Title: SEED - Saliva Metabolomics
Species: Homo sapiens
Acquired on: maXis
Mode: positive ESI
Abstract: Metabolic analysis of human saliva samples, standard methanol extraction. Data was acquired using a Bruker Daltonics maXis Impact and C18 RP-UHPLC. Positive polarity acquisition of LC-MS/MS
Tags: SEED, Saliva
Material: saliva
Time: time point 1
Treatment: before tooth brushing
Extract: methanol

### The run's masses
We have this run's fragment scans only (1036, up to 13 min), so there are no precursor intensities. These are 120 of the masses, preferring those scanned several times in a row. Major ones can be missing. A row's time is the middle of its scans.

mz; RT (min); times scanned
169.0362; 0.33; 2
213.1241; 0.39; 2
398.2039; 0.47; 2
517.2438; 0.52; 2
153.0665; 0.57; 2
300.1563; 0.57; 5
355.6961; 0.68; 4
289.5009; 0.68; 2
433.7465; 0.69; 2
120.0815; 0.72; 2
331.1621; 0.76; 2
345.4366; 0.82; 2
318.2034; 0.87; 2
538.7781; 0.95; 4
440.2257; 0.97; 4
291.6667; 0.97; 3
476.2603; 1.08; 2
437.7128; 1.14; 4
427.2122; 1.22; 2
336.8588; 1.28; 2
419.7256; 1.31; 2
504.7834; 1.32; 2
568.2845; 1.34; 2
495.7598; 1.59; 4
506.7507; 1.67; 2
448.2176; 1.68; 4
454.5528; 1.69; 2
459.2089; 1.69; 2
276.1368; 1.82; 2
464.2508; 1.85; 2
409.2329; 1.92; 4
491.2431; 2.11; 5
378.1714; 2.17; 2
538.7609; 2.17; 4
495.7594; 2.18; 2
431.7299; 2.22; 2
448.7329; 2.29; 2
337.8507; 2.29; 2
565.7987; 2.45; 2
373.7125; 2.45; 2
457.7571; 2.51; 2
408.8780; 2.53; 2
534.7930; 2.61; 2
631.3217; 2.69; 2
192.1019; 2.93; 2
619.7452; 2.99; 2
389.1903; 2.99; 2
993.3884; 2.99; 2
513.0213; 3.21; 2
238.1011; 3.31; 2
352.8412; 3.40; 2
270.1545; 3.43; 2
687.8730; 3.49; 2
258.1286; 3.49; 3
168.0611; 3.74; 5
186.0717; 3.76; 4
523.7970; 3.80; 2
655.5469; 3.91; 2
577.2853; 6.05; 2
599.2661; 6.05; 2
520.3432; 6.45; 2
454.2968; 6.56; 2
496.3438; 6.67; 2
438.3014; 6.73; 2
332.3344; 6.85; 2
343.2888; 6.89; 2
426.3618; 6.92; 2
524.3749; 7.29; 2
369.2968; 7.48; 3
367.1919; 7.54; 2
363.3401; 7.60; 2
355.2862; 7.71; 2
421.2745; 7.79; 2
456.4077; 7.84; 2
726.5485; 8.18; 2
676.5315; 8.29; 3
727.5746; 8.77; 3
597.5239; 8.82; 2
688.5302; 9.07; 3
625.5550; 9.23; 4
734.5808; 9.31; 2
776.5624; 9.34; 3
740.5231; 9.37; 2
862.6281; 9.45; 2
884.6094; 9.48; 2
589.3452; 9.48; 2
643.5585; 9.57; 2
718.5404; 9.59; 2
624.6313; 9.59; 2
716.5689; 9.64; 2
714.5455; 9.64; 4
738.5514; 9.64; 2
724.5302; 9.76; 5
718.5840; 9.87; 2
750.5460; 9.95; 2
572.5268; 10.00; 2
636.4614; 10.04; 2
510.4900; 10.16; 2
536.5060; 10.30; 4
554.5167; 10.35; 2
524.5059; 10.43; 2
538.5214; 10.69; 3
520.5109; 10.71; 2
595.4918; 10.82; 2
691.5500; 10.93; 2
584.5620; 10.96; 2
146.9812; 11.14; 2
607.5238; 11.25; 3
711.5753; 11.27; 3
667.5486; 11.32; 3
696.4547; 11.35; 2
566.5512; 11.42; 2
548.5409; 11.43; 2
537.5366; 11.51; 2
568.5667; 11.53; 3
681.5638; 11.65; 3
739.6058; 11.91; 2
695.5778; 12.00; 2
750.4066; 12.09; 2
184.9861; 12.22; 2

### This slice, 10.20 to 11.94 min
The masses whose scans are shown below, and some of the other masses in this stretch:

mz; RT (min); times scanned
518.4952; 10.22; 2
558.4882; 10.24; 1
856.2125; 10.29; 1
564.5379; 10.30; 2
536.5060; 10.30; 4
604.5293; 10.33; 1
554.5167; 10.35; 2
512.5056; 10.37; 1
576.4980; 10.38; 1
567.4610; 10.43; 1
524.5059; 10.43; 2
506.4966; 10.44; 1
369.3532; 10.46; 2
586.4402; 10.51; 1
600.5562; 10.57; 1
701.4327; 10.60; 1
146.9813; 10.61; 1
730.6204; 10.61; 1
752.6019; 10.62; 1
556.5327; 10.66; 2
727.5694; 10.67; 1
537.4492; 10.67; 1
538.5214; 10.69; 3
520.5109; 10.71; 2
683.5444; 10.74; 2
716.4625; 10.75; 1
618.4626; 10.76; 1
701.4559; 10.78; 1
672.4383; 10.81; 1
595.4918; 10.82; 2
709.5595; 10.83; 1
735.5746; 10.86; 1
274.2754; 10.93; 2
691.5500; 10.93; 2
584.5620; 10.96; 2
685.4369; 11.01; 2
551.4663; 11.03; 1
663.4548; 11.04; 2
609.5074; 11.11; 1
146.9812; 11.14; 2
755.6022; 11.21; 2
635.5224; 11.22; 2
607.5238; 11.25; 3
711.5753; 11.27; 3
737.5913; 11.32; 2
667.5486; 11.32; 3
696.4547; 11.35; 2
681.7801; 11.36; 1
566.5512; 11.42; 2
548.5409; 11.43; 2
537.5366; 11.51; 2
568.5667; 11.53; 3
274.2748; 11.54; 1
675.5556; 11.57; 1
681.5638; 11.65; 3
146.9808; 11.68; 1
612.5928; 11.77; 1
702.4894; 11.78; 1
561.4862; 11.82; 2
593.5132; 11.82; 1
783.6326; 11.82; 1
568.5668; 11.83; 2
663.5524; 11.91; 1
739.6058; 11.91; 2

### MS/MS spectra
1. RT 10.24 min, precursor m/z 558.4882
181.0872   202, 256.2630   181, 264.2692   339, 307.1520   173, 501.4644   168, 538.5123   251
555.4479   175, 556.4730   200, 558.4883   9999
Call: Composition C34H65NNaO3+; not identified further. Another ion of the same compound would help confirm this.

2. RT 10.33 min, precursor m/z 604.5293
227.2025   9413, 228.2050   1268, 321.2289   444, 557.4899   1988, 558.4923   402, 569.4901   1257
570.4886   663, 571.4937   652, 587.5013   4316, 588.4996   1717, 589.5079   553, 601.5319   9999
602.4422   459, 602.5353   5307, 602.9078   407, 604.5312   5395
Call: Precursor loses NH3 to 587.5013, H2O + NH3 to 569.4901.

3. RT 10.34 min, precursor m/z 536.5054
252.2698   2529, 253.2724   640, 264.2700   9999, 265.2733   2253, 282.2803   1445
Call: Level 3: Cer 18:1;O2/16:1 | C34H65NO3 | [M+H]+.
Fragment ions:
- m/z 252.2698 C17H34N+
- m/z 264.2700 C18H34N+
- m/z 282.2803 C18H36NO+

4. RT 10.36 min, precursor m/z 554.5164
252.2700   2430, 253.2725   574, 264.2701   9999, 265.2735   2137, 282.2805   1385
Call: Ion C34H68NO4+, likely [M+H]+ of C34H67NO4; structure open. (p = 1.00).
Fragment ions:
- m/z 252.2700 C17H34N+
- m/z 264.2701 C18H34N+
- m/z 282.2805 C18H36NO+

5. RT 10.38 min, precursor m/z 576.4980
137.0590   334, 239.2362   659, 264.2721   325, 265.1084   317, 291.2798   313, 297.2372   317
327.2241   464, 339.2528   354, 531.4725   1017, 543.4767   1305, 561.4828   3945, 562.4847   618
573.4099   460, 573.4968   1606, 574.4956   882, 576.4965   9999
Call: Appears at about the same time as scan 4, and together they fit one molecule, C34H67NO4, as [M+H]+ there and [M+Na]+ here. So this ion is probably C34H67NNaO4+.

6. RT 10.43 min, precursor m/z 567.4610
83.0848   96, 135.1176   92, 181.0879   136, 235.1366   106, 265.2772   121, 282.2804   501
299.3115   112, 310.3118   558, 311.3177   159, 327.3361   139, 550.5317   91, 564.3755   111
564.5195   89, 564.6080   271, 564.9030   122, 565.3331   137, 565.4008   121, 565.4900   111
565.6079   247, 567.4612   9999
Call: Small ions: 135.1176 C10H15+, 83.0848 C6H11+.

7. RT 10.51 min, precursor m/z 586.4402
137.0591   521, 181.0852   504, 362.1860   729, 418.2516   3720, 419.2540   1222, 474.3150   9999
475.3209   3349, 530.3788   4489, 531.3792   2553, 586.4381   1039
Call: Ion C36H61NO3P+, likely [M+H]+ of C36H60NO3P; structure open. (p = 0.81).
Ranked candidates for C36H60NO3P [M+H]+:
- 11% CCCCN(CCCC)P(=O)(Oc1ccc(C(C)(C)C)cc1C(C)(C)C)Oc1ccc(C(C)(C)C)cc1C(C)(C)C (in silico)
- 3% CC(C)(C)c1cc(C(C)(C)C)c(OP(N)(=O)Oc2c(C(C)(C)C)cc(C(C)(C)C)cc2C(C)(C)C)c(C(C)(C)C)c1 (in silico)
- 86% none of these
Fragment ions:
- m/z 418.2516 C24H37NO3P+ loss of C12H24
- m/z 474.3150 C28H45NO3P+ loss of C8H16
- m/z 530.3788 C32H53NO3P+ loss of C4H8
- m/z 586.4381 C36H61NO3P+ precursor

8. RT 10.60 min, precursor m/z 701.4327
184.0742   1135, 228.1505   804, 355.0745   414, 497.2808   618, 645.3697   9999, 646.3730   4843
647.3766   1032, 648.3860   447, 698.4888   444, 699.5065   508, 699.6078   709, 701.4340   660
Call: Precursor loses C4H8 to 645.3697. Candidate ion formulas, none certain: C42H55F2N4O3+ 0.28.

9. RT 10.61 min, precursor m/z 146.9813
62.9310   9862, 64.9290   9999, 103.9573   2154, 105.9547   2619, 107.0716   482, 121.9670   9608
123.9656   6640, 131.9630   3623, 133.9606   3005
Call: Reads as inorganic or metal-containing ion. (p = 0.80)

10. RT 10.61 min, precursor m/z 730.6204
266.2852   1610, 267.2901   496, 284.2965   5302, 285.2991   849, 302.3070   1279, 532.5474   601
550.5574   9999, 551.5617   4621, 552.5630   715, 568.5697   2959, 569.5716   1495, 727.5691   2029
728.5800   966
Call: Likely the lipid HexCer 36:0;O2 (C42H83NO8, [M+H]+). (p = 0.84).
Fragment ions:
- m/z 266.2852 C18H36N+
- m/z 284.2965 C18H38NO+
- m/z 302.3070 C18H40NO2+
- m/z 532.5474 C36H70NO+ loss of C6H14O7
- m/z 550.5574 C36H72NO2+ loss of C6H12O6
- m/z 568.5697 C36H74NO3+ loss of C6H10O5
- m/z 569.5716 C40H73O+

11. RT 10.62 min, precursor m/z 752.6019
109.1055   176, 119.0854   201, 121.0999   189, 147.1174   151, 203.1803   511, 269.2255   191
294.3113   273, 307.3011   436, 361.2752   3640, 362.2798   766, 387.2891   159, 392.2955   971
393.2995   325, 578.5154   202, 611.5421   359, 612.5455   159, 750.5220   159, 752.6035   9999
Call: Elutes with scan 10, and together they fit one molecule, C42H83NO8, as [M+H]+ there and [M+Na]+ here. Tentatively the lipid HexCer 36:0;O2 (C42H83NO8, [M+Na]+). Another ion of the same compound would help confirm this. (p = 0.55).
Fragment ions:
- m/z 119.0854 C9H11+
- m/z 147.1174 C11H15+
- m/z 203.1803 C15H23+
- m/z 752.6035 C42H83NNaO8+ precursor

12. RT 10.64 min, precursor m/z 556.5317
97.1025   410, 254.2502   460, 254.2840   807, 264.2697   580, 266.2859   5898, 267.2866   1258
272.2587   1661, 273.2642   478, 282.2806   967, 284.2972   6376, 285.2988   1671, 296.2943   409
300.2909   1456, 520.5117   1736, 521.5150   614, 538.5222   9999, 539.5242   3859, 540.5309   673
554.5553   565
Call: Likely the lipid Cer 34:0;O3 (C34H69NO4, [M+H]+). (p = 0.85).
Fragment ions:
- m/z 97.1025 C7H13+
- m/z 254.2502 C16H32NO+
- m/z 254.2840 C17H36N+
- m/z 264.2697 C18H34N+
- m/z 266.2859 C18H36N+
- m/z 272.2587 C16H34NO2+
- m/z 282.2806 C18H36NO+
- m/z 284.2972 C18H38NO+
- m/z 300.2909 C18H38NO2+
- m/z 520.5117 C34H66NO2+ loss of 2 H2O
- m/z 538.5222 C34H68NO3+ loss of H2O

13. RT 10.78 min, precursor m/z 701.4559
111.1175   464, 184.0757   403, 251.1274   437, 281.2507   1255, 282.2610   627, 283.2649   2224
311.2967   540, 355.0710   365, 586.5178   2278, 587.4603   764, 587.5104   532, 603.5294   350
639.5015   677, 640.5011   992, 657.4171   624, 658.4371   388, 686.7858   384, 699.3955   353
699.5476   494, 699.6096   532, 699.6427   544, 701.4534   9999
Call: Small ions: 111.1175 C8H15+.

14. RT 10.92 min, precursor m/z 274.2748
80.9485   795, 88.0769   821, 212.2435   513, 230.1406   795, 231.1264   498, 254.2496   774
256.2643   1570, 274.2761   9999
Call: Ion C16H36NO2+, likely [M+H]+ of C16H35NO2; structure open.

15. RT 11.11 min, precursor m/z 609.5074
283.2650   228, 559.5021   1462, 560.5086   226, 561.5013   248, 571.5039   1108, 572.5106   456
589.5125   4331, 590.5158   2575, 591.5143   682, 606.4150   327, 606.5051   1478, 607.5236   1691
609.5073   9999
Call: Reads as inorganic or metal-containing ion. (p = 0.80)

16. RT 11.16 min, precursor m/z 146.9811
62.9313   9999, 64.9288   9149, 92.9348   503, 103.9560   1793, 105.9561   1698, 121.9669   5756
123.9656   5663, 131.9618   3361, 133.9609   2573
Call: Reads as inorganic or metal-containing ion. (p = 0.80)

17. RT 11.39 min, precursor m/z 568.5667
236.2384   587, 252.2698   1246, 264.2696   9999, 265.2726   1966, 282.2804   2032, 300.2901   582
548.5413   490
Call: Best ion formula, uncertain: C36H74NO3+. This scan alone may not settle the call. (p = 0.80).
Fragment ions:
- m/z 236.2384 C16H30N+
- m/z 252.2698 C17H34N+
- m/z 264.2696 C18H34N+
- m/z 282.2804 C18H36NO+
- m/z 300.2901 C18H38NO2+

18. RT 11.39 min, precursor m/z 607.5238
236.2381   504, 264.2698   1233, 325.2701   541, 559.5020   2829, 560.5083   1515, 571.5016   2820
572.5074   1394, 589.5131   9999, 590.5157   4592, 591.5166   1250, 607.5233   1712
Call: Reads as inorganic or metal-containing ion. (p = 0.80)

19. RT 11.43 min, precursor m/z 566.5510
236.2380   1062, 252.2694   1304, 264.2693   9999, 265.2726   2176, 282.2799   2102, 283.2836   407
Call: Tentatively the lipid Cer 36:1;O2 (C36H71NO3, [M+H]+). (p = 0.66).
Fragment ions:
- m/z 236.2380 C16H30N+
- m/z 252.2694 C17H34N+
- m/z 264.2693 C18H34N+
- m/z 282.2799 C18H36NO+

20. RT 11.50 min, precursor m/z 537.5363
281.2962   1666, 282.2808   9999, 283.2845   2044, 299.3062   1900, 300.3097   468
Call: [M+H]+ of C34H68N2O2; a weak lead is N-[2-(hexadecanoylamino)ethyl]hexadecanamide, CCCCCCCCCCCCCCCC(=O)NCCNC(=O)CCCCCCCCCCCCCCC or something close to it. (p = 0.68). Class: Fatty Acyls.
Fragment ions:
- m/z 281.2962 C18H37N2+
- m/z 282.2808 C18H36NO+
- m/z 299.3062 C18H39N2O+

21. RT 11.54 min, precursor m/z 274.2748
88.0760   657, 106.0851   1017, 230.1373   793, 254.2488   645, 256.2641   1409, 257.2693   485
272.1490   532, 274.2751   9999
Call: Ion C16H36NO2+, likely [M+H]+ of C16H35NO2; structure open.

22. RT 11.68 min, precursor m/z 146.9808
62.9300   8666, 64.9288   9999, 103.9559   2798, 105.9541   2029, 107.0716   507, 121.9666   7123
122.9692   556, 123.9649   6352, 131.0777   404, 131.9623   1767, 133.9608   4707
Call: Reads as inorganic or metal-containing ion. (p = 0.80)

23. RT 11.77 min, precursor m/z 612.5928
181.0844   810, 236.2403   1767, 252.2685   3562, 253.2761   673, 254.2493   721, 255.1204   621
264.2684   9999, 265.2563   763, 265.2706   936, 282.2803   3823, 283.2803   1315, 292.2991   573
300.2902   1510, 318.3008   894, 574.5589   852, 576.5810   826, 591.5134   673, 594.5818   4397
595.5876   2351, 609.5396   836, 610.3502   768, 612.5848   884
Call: Likely the lipid Cer 38:0;O3 (C38H77NO4, [M+H]+). (p = 0.73).
Fragment ions:
- m/z 236.2403 C16H30N+
- m/z 252.2685 C17H34N+
- m/z 254.2493 C16H32NO+
- m/z 264.2684 C18H34N+
- m/z 265.2563 C18H33O+
- m/z 282.2803 C18H36NO+
- m/z 300.2902 C18H38NO2+
- m/z 318.3008 C18H40NO3+
- m/z 594.5818 C38H76NO3+ loss of H2O

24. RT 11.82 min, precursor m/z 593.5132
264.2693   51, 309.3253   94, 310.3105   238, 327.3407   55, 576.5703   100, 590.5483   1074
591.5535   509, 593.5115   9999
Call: Reads as inorganic or metal-containing ion. (p = 0.80)

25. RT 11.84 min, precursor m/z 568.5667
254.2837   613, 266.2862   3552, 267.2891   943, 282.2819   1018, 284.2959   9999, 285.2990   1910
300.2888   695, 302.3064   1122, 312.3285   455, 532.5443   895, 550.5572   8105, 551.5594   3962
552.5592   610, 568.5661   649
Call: Likely the lipid Cer 36:0;O2 (C36H73NO3, [M+H]+). (p = 0.89).
Fragment ions:
- m/z 266.2862 C18H36N+
- m/z 282.2819 C18H36NO+
- m/z 284.2959 C18H38NO+
- m/z 302.3064 C18H40NO2+
- m/z 312.3285 C20H42NO+
- m/z 550.5572 C36H72NO2+ loss of H2O
- m/z 568.5661 C36H74NO3+ precursor

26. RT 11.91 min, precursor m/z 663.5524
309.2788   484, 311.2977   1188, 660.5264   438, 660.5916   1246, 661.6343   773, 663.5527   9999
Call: Reads as inorganic or metal-containing ion. This scan alone may not settle the call. (p = 0.61)

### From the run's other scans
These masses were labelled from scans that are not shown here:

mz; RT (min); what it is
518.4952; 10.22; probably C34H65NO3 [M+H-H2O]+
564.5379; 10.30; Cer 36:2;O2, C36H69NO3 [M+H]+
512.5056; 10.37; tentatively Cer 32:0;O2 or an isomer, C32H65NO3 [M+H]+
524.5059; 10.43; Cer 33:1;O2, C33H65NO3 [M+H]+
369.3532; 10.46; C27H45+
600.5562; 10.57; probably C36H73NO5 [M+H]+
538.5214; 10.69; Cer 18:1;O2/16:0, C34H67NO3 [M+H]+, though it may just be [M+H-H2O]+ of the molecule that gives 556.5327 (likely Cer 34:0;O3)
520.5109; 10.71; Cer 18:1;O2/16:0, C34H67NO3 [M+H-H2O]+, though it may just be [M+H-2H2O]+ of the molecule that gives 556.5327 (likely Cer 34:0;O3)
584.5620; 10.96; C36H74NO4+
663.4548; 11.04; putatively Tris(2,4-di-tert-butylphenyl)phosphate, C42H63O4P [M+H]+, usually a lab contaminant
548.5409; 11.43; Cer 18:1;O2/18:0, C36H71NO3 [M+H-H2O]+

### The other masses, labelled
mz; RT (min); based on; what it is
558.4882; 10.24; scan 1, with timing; probably [M+Na]+ of the molecule that gives 536.5060 (Cer 18:1;O2/16:1)
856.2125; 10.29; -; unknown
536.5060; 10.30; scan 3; Cer 18:1;O2/16:1, C34H65NO3 [M+H]+
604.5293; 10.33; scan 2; unknown
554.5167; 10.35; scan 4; probably C34H67NO4 [M+H]+
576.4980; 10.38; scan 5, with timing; probably [M+Na]+ of the molecule that gives 554.5167 (C34H67NO4)
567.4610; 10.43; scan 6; unknown
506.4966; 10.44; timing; probably [M+H-H2O]+ of the molecule that gives 524.5059 (Cer 33:1;O2)
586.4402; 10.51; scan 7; probably C36H60NO3P [M+H]+
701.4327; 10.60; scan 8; unknown
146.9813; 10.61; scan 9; probably an inorganic or metal-containing ion
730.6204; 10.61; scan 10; likely HexCer 36:0;O2, C42H83NO8 [M+H]+
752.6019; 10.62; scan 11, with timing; probably [M+Na]+ of the molecule that gives 730.6204 (likely HexCer 36:0;O2)
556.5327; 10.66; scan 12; likely Cer 34:0;O3, C34H69NO4 [M+H]+
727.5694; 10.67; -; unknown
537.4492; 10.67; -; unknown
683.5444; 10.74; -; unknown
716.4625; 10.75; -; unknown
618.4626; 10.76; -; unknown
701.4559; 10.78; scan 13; unknown
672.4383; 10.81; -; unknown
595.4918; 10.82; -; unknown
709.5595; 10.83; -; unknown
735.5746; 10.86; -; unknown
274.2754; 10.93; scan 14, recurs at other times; probably C16H35NO2 [M+H]+ (perhaps background, or a peak's tail)
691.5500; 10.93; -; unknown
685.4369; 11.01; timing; probably [M+Na]+ of the molecule that gives 663.4548 (putatively Tris(2,4-di-tert-butylphenyl)phosphate), usually a lab contaminant
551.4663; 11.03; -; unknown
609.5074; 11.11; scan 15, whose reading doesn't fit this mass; unknown
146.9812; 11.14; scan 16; probably an inorganic or metal-containing ion
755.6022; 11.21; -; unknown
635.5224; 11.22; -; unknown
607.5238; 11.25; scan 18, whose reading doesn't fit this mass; unknown
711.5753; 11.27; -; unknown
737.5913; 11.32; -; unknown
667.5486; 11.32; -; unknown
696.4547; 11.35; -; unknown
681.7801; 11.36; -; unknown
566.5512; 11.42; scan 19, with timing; probably [M+H]+ of the molecule that gives 548.5409 (Cer 18:1;O2/18:0)
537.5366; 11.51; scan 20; tentatively N-[2-(hexadecanoylamino)ethyl]hexadecanamide or an isomer, C34H68N2O2 [M+H]+, usually a lab contaminant
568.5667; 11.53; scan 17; tentatively C36H74NO3+
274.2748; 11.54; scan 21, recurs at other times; probably C16H35NO2 [M+H]+ (perhaps background, or a peak's tail)
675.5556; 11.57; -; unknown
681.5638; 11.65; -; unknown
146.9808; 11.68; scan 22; probably an inorganic or metal-containing ion
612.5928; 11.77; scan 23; likely Cer 38:0;O3, C38H77NO4 [M+H]+
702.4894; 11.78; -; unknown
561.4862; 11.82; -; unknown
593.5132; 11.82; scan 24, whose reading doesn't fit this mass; unknown
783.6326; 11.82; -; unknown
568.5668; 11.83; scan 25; likely Cer 36:0;O2, C36H73NO3 [M+H]+
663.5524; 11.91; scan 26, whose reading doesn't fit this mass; unknown
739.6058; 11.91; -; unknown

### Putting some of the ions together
- At 10.30 min, 2 masses probably come from one molecule, Cer 18:1;O2/16:1 (C34H65NO3): 536.5060 [M+H]+ and 558.4882 [M+Na]+.
- At 10.35 min, 2 masses probably come from one molecule, C34H67NO4: 554.5167 [M+H]+ and 576.4980 [M+Na]+.
- At 10.43 min, 2 masses probably come from one molecule, Cer 33:1;O2 (C33H65NO3): 524.5059 [M+H]+ and 506.4966 [M+H-H2O]+.
- At 10.61 min, 2 masses probably come from one molecule, likely HexCer 36:0;O2 (C42H83NO8): 730.6204 [M+H]+ and 752.6019 [M+Na]+.
- At 11.04 min, 2 masses probably come from one molecule, putatively Tris(2,4-di-tert-butylphenyl)phosphate (C42H63O4P), usually a lab contaminant: 663.4548 [M+H]+ and 685.4369 [M+Na]+.
- At 11.43 min, 2 masses probably come from one molecule, Cer 18:1;O2/18:0 (C36H71NO3): 548.5409 [M+H-H2O]+ and 566.5512 [M+H]+.